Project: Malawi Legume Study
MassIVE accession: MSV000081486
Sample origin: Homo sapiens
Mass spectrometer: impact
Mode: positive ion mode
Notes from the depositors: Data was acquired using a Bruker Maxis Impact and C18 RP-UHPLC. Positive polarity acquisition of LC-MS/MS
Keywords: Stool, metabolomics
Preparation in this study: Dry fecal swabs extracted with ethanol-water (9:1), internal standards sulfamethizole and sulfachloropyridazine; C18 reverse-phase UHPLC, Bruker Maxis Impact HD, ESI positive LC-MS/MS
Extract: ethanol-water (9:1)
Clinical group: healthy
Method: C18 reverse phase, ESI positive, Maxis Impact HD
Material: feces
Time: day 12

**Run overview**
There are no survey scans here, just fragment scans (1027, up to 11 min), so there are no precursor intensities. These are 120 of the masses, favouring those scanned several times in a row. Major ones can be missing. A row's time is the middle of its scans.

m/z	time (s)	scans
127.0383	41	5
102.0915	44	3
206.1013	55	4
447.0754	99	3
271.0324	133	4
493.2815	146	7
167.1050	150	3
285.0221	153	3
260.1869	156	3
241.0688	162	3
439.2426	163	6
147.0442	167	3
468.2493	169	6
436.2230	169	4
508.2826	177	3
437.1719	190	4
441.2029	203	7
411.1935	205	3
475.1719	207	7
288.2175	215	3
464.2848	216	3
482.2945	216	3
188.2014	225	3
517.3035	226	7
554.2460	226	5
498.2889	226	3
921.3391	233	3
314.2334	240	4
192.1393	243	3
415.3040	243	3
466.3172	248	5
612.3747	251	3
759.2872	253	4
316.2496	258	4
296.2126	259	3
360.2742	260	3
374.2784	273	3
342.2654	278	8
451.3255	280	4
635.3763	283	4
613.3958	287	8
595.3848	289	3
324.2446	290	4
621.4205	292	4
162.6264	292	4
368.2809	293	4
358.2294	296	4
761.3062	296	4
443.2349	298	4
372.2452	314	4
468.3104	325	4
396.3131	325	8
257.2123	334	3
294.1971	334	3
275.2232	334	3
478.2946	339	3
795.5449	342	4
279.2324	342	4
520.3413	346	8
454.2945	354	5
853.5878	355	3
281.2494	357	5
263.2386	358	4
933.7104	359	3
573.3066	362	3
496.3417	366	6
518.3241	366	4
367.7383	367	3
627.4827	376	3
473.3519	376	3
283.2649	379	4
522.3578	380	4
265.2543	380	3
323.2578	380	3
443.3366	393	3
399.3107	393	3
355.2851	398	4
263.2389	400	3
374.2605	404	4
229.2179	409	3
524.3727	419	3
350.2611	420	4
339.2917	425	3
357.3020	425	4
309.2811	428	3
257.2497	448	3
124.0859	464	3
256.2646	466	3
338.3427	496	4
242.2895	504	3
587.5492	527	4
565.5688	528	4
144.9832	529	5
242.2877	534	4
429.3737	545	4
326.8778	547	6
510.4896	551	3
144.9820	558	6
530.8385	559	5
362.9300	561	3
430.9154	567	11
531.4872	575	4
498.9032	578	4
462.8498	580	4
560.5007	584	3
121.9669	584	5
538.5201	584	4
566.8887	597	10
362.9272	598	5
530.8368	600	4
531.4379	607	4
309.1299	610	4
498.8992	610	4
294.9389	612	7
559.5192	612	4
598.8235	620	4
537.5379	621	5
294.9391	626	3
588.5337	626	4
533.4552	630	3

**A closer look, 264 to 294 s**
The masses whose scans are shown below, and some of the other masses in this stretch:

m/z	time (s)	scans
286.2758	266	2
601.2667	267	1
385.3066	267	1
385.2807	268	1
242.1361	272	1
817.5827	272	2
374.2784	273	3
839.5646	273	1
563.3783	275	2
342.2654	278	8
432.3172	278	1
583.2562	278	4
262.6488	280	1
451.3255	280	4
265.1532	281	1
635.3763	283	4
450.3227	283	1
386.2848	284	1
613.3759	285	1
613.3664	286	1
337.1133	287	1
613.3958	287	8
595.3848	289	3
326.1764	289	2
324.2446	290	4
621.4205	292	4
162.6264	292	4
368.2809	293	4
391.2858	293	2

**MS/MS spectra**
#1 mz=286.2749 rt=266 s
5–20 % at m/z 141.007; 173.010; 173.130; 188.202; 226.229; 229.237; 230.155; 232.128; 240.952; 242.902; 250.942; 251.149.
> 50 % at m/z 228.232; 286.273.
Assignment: Best ion formula, uncertain: C17H36NO2+.

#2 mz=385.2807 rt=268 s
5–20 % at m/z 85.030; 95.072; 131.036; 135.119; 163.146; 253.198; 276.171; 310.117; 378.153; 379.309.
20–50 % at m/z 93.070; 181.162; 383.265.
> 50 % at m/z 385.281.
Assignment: Small ions: 135.119 C10H15+, 85.030 C4H5O2+.

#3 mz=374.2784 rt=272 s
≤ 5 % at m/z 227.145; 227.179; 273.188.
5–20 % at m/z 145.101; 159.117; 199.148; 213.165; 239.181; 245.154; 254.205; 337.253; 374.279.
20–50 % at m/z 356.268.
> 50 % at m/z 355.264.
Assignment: Formula candidates: C22H36N3O2+, score 0.60. Top candidate: [M+H]+ of C22H35N3O2.

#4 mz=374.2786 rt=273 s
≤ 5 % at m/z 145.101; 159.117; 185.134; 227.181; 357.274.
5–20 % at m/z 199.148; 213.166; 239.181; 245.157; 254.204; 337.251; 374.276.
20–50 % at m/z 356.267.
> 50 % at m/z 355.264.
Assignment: Formula candidates: C22H36N3O2+, score 0.62; C20H37N3NaO2+, score 0.09. Top candidate: [M+H]+ of C22H35N3O2.

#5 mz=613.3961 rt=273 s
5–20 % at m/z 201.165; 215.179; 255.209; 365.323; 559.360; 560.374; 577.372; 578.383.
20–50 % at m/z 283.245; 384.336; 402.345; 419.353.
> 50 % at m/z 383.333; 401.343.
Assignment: Mass differences fit 2 H2O to 577.372, 3 H2O to 559.360. Fragments: 419.353 C27H47O3+, 401.343 C27H45O2+, 383.333 C27H43O+. C33H57O10+; most likely C33H56O10 as [M+H]+. No structure assigned. Class: Steroids and steroid derivatives.

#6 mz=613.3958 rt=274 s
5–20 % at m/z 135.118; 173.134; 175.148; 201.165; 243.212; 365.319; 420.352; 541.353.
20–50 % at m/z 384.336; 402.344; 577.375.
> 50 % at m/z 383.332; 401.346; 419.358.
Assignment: Mass differences fit 2 H2O to 577.375. C33H57O10+; most likely C33H56O10 as [M+H]+. No structure assigned. Class: Steroids and steroid derivatives.

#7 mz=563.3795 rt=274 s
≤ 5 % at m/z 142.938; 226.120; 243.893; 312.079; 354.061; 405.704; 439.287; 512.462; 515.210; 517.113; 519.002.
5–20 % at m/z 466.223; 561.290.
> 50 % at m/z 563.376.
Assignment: Best ion formula, uncertain: C27H56NaO10+. This ion alone may not settle the call.

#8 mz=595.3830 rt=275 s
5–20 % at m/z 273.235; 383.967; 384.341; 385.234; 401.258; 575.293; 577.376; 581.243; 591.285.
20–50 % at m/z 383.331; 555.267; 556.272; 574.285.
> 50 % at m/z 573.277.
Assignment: Mass differences fit H2O to 577.376. Best ion formula, uncertain: C31H56NaO9+. The call may need more than this one scan. Some main peaks are unassigned, so the spectrum may be mixed.

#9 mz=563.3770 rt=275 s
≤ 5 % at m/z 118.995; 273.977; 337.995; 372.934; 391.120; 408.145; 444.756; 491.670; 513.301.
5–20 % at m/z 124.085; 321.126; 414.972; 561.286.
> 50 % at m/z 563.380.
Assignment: Best ion formula, uncertain: C27H56NaO10+. This ion alone may not settle the call.

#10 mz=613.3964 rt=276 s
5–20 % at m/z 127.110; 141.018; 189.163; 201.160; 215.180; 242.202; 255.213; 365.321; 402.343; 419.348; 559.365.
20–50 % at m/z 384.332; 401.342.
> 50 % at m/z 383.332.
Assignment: [M+H]+ of C33H56O10; a weak lead is cholestane-3,7,12,25-tetrol-3-glucuronide, CC(CCCC(C)(C)O)C1CCC2C3C(O)CC4CC(OC5OC(C(=O)O)C(O)C(O)C5O)CCC4(C)C3CC(O)C12C or something close to it. Class: Steroids and steroid derivatives.
Chance of each structure for C33H56O10 [M+H]+: cholestane-3,7,12,25-tetrol-3-glucuronide, CC(CCCC(C)(C)O)C1CCC2C3C(O)CC4CC(OC5OC(C(=O)O)C(O)C(O)C5O)CCC4(C)C3CC(O)C12C, p=0.19 | not listed, p=0.81

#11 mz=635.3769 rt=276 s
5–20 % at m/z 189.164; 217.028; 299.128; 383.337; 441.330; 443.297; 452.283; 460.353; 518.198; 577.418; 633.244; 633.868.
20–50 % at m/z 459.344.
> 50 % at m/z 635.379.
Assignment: Appears at about the same time as scan 10, and together they fit one molecule, C33H56O10, as [M+H]+ there and [M+Na]+ here. That would make the ion C33H56NaO10+.

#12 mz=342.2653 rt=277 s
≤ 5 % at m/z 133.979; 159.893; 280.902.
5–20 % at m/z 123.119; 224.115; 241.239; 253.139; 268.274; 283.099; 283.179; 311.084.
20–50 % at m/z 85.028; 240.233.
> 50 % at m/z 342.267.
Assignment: Best ion formula, uncertain: C19H36NO4+. Class: Fatty Acyls.

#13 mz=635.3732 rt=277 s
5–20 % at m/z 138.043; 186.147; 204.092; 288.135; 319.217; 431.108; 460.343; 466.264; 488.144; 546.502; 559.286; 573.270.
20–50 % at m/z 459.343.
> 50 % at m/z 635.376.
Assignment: Appears at about the same time as scan 10, and the two masses fit one molecule, C33H56O10, as [M+H]+ there and [M+Na]+ here. So this ion is probably C33H56NaO10+.

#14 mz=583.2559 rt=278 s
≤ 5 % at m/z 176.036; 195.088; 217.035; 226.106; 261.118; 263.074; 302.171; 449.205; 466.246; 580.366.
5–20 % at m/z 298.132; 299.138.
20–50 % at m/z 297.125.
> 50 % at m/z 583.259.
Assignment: Best ion formula, uncertain: C33H35N4O6+.
Chance of each structure for C33H34N4O6 [M+H]+: C=CC1=C(C)C(=O)NC1=Cc1[nH]c(Cc2[nH]c3c(c2CCC(=O)O)C(C)C2=C(C=C)C(=O)NC2=C3)c(CCC(=O)O)c1C, p=0.34 | not listed, p=0.66

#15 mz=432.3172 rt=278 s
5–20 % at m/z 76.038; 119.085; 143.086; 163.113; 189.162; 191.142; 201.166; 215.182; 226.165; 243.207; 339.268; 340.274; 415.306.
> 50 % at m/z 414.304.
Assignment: Mass differences fit H2O to 414.304. Best ion formula, uncertain: C26H42NO4+.

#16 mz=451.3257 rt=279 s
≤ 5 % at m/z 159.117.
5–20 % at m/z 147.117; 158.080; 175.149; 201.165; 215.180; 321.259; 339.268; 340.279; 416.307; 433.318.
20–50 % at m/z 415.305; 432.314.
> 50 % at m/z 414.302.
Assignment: [M+H]+ of C26H43NO5; probably Glycoursodeoxycholic acid, CC(CCC(=O)NCC(=O)O)C1CCC2C3C(O)CC4CC(O)CCC4(C)C3CCC12C or a near isomer. Class: Steroids and steroid derivatives. The selected precursor is its M+1 isotope peak.

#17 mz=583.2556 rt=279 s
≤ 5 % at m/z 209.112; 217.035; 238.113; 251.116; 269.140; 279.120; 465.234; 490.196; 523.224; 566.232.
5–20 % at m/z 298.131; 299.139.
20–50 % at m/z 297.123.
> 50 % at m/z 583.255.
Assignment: Mass differences fit NH3 to 566.232. Best ion formula, uncertain: C33H35N4O6+.
Chance of each structure for C33H34N4O6 [M+H]+: C=CC1=C(C)C(=O)NC1=Cc1[nH]c(Cc2[nH]c3c(c2CCC(=O)O)C(C)C2=C(C=C)C(=O)NC2=C3)c(CCC(=O)O)c1C, p=0.20 | not listed, p=0.80

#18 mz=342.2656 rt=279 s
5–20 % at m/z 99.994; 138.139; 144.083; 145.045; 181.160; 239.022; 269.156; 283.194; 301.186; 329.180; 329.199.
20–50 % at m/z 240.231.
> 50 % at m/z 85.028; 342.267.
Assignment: Composition C19H36NO4+; not identified further. A better scan would help confirm this.

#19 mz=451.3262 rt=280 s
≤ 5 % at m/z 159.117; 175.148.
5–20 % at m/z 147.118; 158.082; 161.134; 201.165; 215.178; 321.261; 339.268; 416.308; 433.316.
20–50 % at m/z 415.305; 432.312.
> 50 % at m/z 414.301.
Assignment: [M+H]+ of C26H43NO5; probably Glycoursodeoxycholic acid, CC(CCC(=O)NCC(=O)O)C1CCC2C3C(O)CC4CC(O)CCC4(C)C3CCC12C or a near isomer. Class: Steroids and steroid derivatives. The selected precursor is its M+1 isotope peak.

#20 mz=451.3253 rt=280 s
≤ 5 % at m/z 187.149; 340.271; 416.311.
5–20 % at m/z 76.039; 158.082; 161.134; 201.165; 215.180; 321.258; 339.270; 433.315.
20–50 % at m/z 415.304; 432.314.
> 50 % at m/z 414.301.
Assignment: [M+H]+ of C26H43NO5: Glycoursodeoxycholic acid, CC(CCC(=O)NCC(=O)O)C1CCC2C3C(O)CC4CC(O)CCC4(C)C3CCC12C, or an isomer much like it. Class: Steroids and steroid derivatives. The selected precursor is its M+1 isotope peak.

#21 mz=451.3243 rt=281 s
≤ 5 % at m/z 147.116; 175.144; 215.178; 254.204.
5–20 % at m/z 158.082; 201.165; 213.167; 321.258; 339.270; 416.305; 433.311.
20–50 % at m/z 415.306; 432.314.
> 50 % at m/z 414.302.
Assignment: Mass differences fit H2O to 433.311. [M+H]+ of C26H43NO5: Glycoursodeoxycholic acid, CC(CCC(=O)NCC(=O)O)C1CCC2C3C(O)CC4CC(O)CCC4(C)C3CCC12C, or an isomer much like it. Class: Steroids and steroid derivatives. The selected precursor is its M+1 isotope peak.

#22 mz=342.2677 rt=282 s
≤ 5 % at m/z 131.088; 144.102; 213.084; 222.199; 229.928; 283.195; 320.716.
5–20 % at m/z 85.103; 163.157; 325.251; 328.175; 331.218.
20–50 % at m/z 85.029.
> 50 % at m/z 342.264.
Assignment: Mass differences fit C3H9N to 283.195. Composition C19H36NO4+; not identified further. A better scan would help confirm this.

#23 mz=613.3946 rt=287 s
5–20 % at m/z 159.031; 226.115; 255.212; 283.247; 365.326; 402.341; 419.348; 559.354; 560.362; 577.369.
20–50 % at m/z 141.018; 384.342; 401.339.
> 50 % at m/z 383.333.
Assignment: Assigned ions: 401.339 C27H45O2+, 383.333 C27H43O+, 141.018 C6H5O4+. Best ion formula, uncertain: C33H57O10+. Class: Steroids and steroid derivatives.

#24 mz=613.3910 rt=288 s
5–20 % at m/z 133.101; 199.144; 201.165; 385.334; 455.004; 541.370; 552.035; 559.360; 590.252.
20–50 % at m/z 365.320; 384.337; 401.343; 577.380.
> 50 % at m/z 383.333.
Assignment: Best ion formula, uncertain: C33H57O10+. A better scan would help confirm this.
Chance of each structure for C33H56O10 [M+H]+: cholestane-3,7,12,25-tetrol-3-glucuronide, CC(CCCC(C)(C)O)C1CCC2C3C(O)CC4CC(OC5OC(C(=O)O)C(O)C(O)C5O)CCC4(C)C3CC(O)C12C, p=0.16 | not listed, p=0.84

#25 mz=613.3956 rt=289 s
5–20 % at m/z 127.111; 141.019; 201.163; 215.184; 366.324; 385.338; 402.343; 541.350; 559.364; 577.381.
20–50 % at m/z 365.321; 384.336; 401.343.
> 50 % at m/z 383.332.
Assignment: Mass differences fit 3 H2O to 559.364. [M+H]+ of C33H56O10; a weak lead is cholestane-3,7,12,25-tetrol-3-glucuronide, CC(CCCC(C)(C)O)C1CCC2C3C(O)CC4CC(OC5OC(C(=O)O)C(O)C(O)C5O)CCC4(C)C3CC(O)C12C or something close to it. Class: Steroids and steroid derivatives.
Chance of each structure for C33H56O10 [M+H]+: cholestane-3,7,12,25-tetrol-3-glucuronide, CC(CCCC(C)(C)O)C1CCC2C3C(O)CC4CC(OC5OC(C(=O)O)C(O)C(O)C5O)CCC4(C)C3CC(O)C12C, p=0.20 | not listed, p=0.80

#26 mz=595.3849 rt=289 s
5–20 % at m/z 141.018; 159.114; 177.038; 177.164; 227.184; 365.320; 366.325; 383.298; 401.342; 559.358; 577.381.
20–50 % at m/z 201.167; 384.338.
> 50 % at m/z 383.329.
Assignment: Mass differences fit 2 H2O to 559.358. Best ion formula, uncertain: C33H55O9+. Class: Steroids and steroid derivatives.

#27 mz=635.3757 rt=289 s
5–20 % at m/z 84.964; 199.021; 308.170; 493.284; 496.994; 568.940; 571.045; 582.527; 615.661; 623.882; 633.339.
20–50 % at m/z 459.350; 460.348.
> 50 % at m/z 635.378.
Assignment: This mass peaks at the same time as that of scan 10, and together they fit one molecule, C33H56O10, as [M+H]+ there and [M+Na]+ here. The ion is then C33H56NaO10+.

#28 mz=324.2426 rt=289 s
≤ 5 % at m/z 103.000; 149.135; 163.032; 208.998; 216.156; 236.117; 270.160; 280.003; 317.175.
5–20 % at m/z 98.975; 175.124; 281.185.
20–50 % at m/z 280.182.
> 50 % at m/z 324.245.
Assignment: Best ion formula, uncertain: C21H30N3+. A better scan would help confirm this.

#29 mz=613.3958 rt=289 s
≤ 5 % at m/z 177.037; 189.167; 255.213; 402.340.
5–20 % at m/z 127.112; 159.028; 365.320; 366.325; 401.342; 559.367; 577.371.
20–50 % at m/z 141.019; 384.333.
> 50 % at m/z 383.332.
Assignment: [M+H]+ of C33H56O10; a weak lead is cholestane-3,7,12,25-tetrol-3-glucuronide, CC(CCCC(C)(C)O)C1CCC2C3C(O)CC4CC(OC5OC(C(=O)O)C(O)C(O)C5O)CCC4(C)C3CC(O)C12C or something close to it. Class: Steroids and steroid derivatives.
Chance of each structure for C33H56O10 [M+H]+: cholestane-3,7,12,25-tetrol-3-glucuronide, CC(CCCC(C)(C)O)C1CCC2C3C(O)CC4CC(OC5OC(C(=O)O)C(O)C(O)C5O)CCC4(C)C3CC(O)C12C, p=0.20 | not listed, p=0.80

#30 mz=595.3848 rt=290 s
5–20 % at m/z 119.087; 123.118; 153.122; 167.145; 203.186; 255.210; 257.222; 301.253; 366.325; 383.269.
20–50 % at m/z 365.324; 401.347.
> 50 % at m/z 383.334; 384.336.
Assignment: Assigned product ions: 401.347 C27H45O2+, 383.334 C27H43O+, 365.324 C27H41+, 255.210 C19H27+, 123.118 C9H15+, 119.087 C9H11+. Best ion formula, uncertain: C33H55O9+. Class: Steroids and steroid derivatives.
Chance of each structure for C33H56O10 [M+H-H2O]+: cholestane-3,7,12,25-tetrol-3-glucuronide, CC(CCCC(C)(C)O)C1CCC2C3C(O)CC4CC(OC5OC(C(=O)O)C(O)C(O)C5O)CCC4(C)C3CC(O)C12C, p=0.20 | not listed, p=0.80

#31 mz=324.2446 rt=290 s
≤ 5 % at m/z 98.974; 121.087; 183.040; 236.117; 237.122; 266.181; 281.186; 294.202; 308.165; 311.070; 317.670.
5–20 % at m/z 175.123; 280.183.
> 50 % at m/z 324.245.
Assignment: Likely 4-[4-(diethylamino)benzenecarboximidoyl]-N,N-diethylaniline, CCN(CC)c1ccc(C(=N)c2ccc(N(CC)CC)cc2)cc1 (C21H29N3, [M+H]+).
Chance of each structure for C21H29N3 [M+H]+: 4-[4-(diethylamino)benzenecarboximidoyl]-N,N-diethylaniline, CCN(CC)c1ccc(C(=N)c2ccc(N(CC)CC)cc2)cc1, p=0.73 | not listed, p=0.27

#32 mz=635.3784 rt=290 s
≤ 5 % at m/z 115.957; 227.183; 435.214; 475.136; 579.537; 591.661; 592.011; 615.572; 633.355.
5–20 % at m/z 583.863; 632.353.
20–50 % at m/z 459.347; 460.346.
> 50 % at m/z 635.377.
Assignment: This mass peaks at the same time as that of scan 10, and the two masses fit one molecule, C33H56O10, as [M+H]+ there and [M+Na]+ here. That would make the ion C33H56NaO10+.

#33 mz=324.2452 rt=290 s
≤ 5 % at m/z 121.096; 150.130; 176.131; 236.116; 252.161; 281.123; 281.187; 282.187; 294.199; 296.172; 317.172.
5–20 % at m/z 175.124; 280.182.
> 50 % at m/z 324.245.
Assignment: Likely 4-[4-(diethylamino)benzenecarboximidoyl]-N,N-diethylaniline, CCN(CC)c1ccc(C(=N)c2ccc(N(CC)CC)cc2)cc1 (C21H29N3, [M+H]+).
Chance of each structure for C21H29N3 [M+H]+: 4-[4-(diethylamino)benzenecarboximidoyl]-N,N-diethylaniline, CCN(CC)c1ccc(C(=N)c2ccc(N(CC)CC)cc2)cc1, p=0.73 | not listed, p=0.27

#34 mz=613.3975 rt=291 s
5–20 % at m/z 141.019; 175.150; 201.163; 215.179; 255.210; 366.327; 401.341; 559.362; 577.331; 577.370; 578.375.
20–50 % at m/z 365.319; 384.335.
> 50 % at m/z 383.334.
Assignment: Mass differences fit 3 H2O to 559.362. [M+H]+ of C33H56O10; a weak lead is cholestane-3,7,12,25-tetrol-3-glucuronide, CC(CCCC(C)(C)O)C1CCC2C3C(O)CC4CC(OC5OC(C(=O)O)C(O)C(O)C5O)CCC4(C)C3CC(O)C12C or something close to it. Class: Steroids and steroid derivatives.
Chance of each structure for C33H56O10 [M+H]+: cholestane-3,7,12,25-tetrol-3-glucuronide, CC(CCCC(C)(C)O)C1CCC2C3C(O)CC4CC(OC5OC(C(=O)O)C(O)C(O)C5O)CCC4(C)C3CC(O)C12C, p=0.19 | not listed, p=0.81

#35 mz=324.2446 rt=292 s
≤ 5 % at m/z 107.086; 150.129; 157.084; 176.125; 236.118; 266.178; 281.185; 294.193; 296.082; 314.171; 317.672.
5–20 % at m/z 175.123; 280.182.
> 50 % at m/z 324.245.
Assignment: Peaks explained: 280.182 C18H22N3+, 175.123 C11H15N2+. Likely 4-[4-(diethylamino)benzenecarboximidoyl]-N,N-diethylaniline, CCN(CC)c1ccc(C(=N)c2ccc(N(CC)CC)cc2)cc1 (C21H29N3, [M+H]+).
Chance of each structure for C21H29N3 [M+H]+: 4-[4-(diethylamino)benzenecarboximidoyl]-N,N-diethylaniline, CCN(CC)c1ccc(C(=N)c2ccc(N(CC)CC)cc2)cc1, p=0.73 | not listed, p=0.27

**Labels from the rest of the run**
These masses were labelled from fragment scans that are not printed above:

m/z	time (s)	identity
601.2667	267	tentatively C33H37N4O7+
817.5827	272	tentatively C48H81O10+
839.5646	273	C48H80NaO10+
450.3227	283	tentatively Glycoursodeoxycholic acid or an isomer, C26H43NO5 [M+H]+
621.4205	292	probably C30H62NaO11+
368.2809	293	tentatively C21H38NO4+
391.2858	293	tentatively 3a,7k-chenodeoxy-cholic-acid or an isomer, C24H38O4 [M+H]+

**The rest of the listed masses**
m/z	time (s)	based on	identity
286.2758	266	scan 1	tentatively C17H36NO2+
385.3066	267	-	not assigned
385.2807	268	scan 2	not assigned
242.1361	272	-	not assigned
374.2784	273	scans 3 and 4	not assigned
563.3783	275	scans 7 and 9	tentatively C27H56NaO10+
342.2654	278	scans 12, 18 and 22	tentatively C19H36NO4+
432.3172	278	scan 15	tentatively C26H42NO4+
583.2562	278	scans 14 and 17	tentatively C33H35N4O6+
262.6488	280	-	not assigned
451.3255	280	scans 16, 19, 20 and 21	perhaps an isotope peak of C26H44NO5+
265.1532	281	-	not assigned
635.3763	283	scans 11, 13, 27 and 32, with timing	probably [M+Na]+ of the molecule that gives 613.3958 (tentatively cholestane-3,7,12,25-tetrol-3-glucuronide or an isomer)
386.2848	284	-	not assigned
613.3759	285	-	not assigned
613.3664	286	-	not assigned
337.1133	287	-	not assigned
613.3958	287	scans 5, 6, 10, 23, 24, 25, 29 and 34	tentatively cholestane-3,7,12,25-tetrol-3-glucuronide or an isomer, C33H56O10 [M+H]+
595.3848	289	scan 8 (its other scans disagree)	tentatively C31H56NaO9+ (the spectrum may be mixed)
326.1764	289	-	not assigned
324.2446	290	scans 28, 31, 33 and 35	likely 4-[4-(diethylamino)benzenecarboximidoyl]-N,N-diethylaniline, C21H29N3 [M+H]+, usually a lab contaminant
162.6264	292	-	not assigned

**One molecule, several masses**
- At 287 s, 2 masses probably come from one molecule, tentatively cholestane-3,7,12,25-tetrol-3-glucuronide or an isomer (C33H56O10): 613.3958 [M+H]+ and 635.3763 [M+Na]+.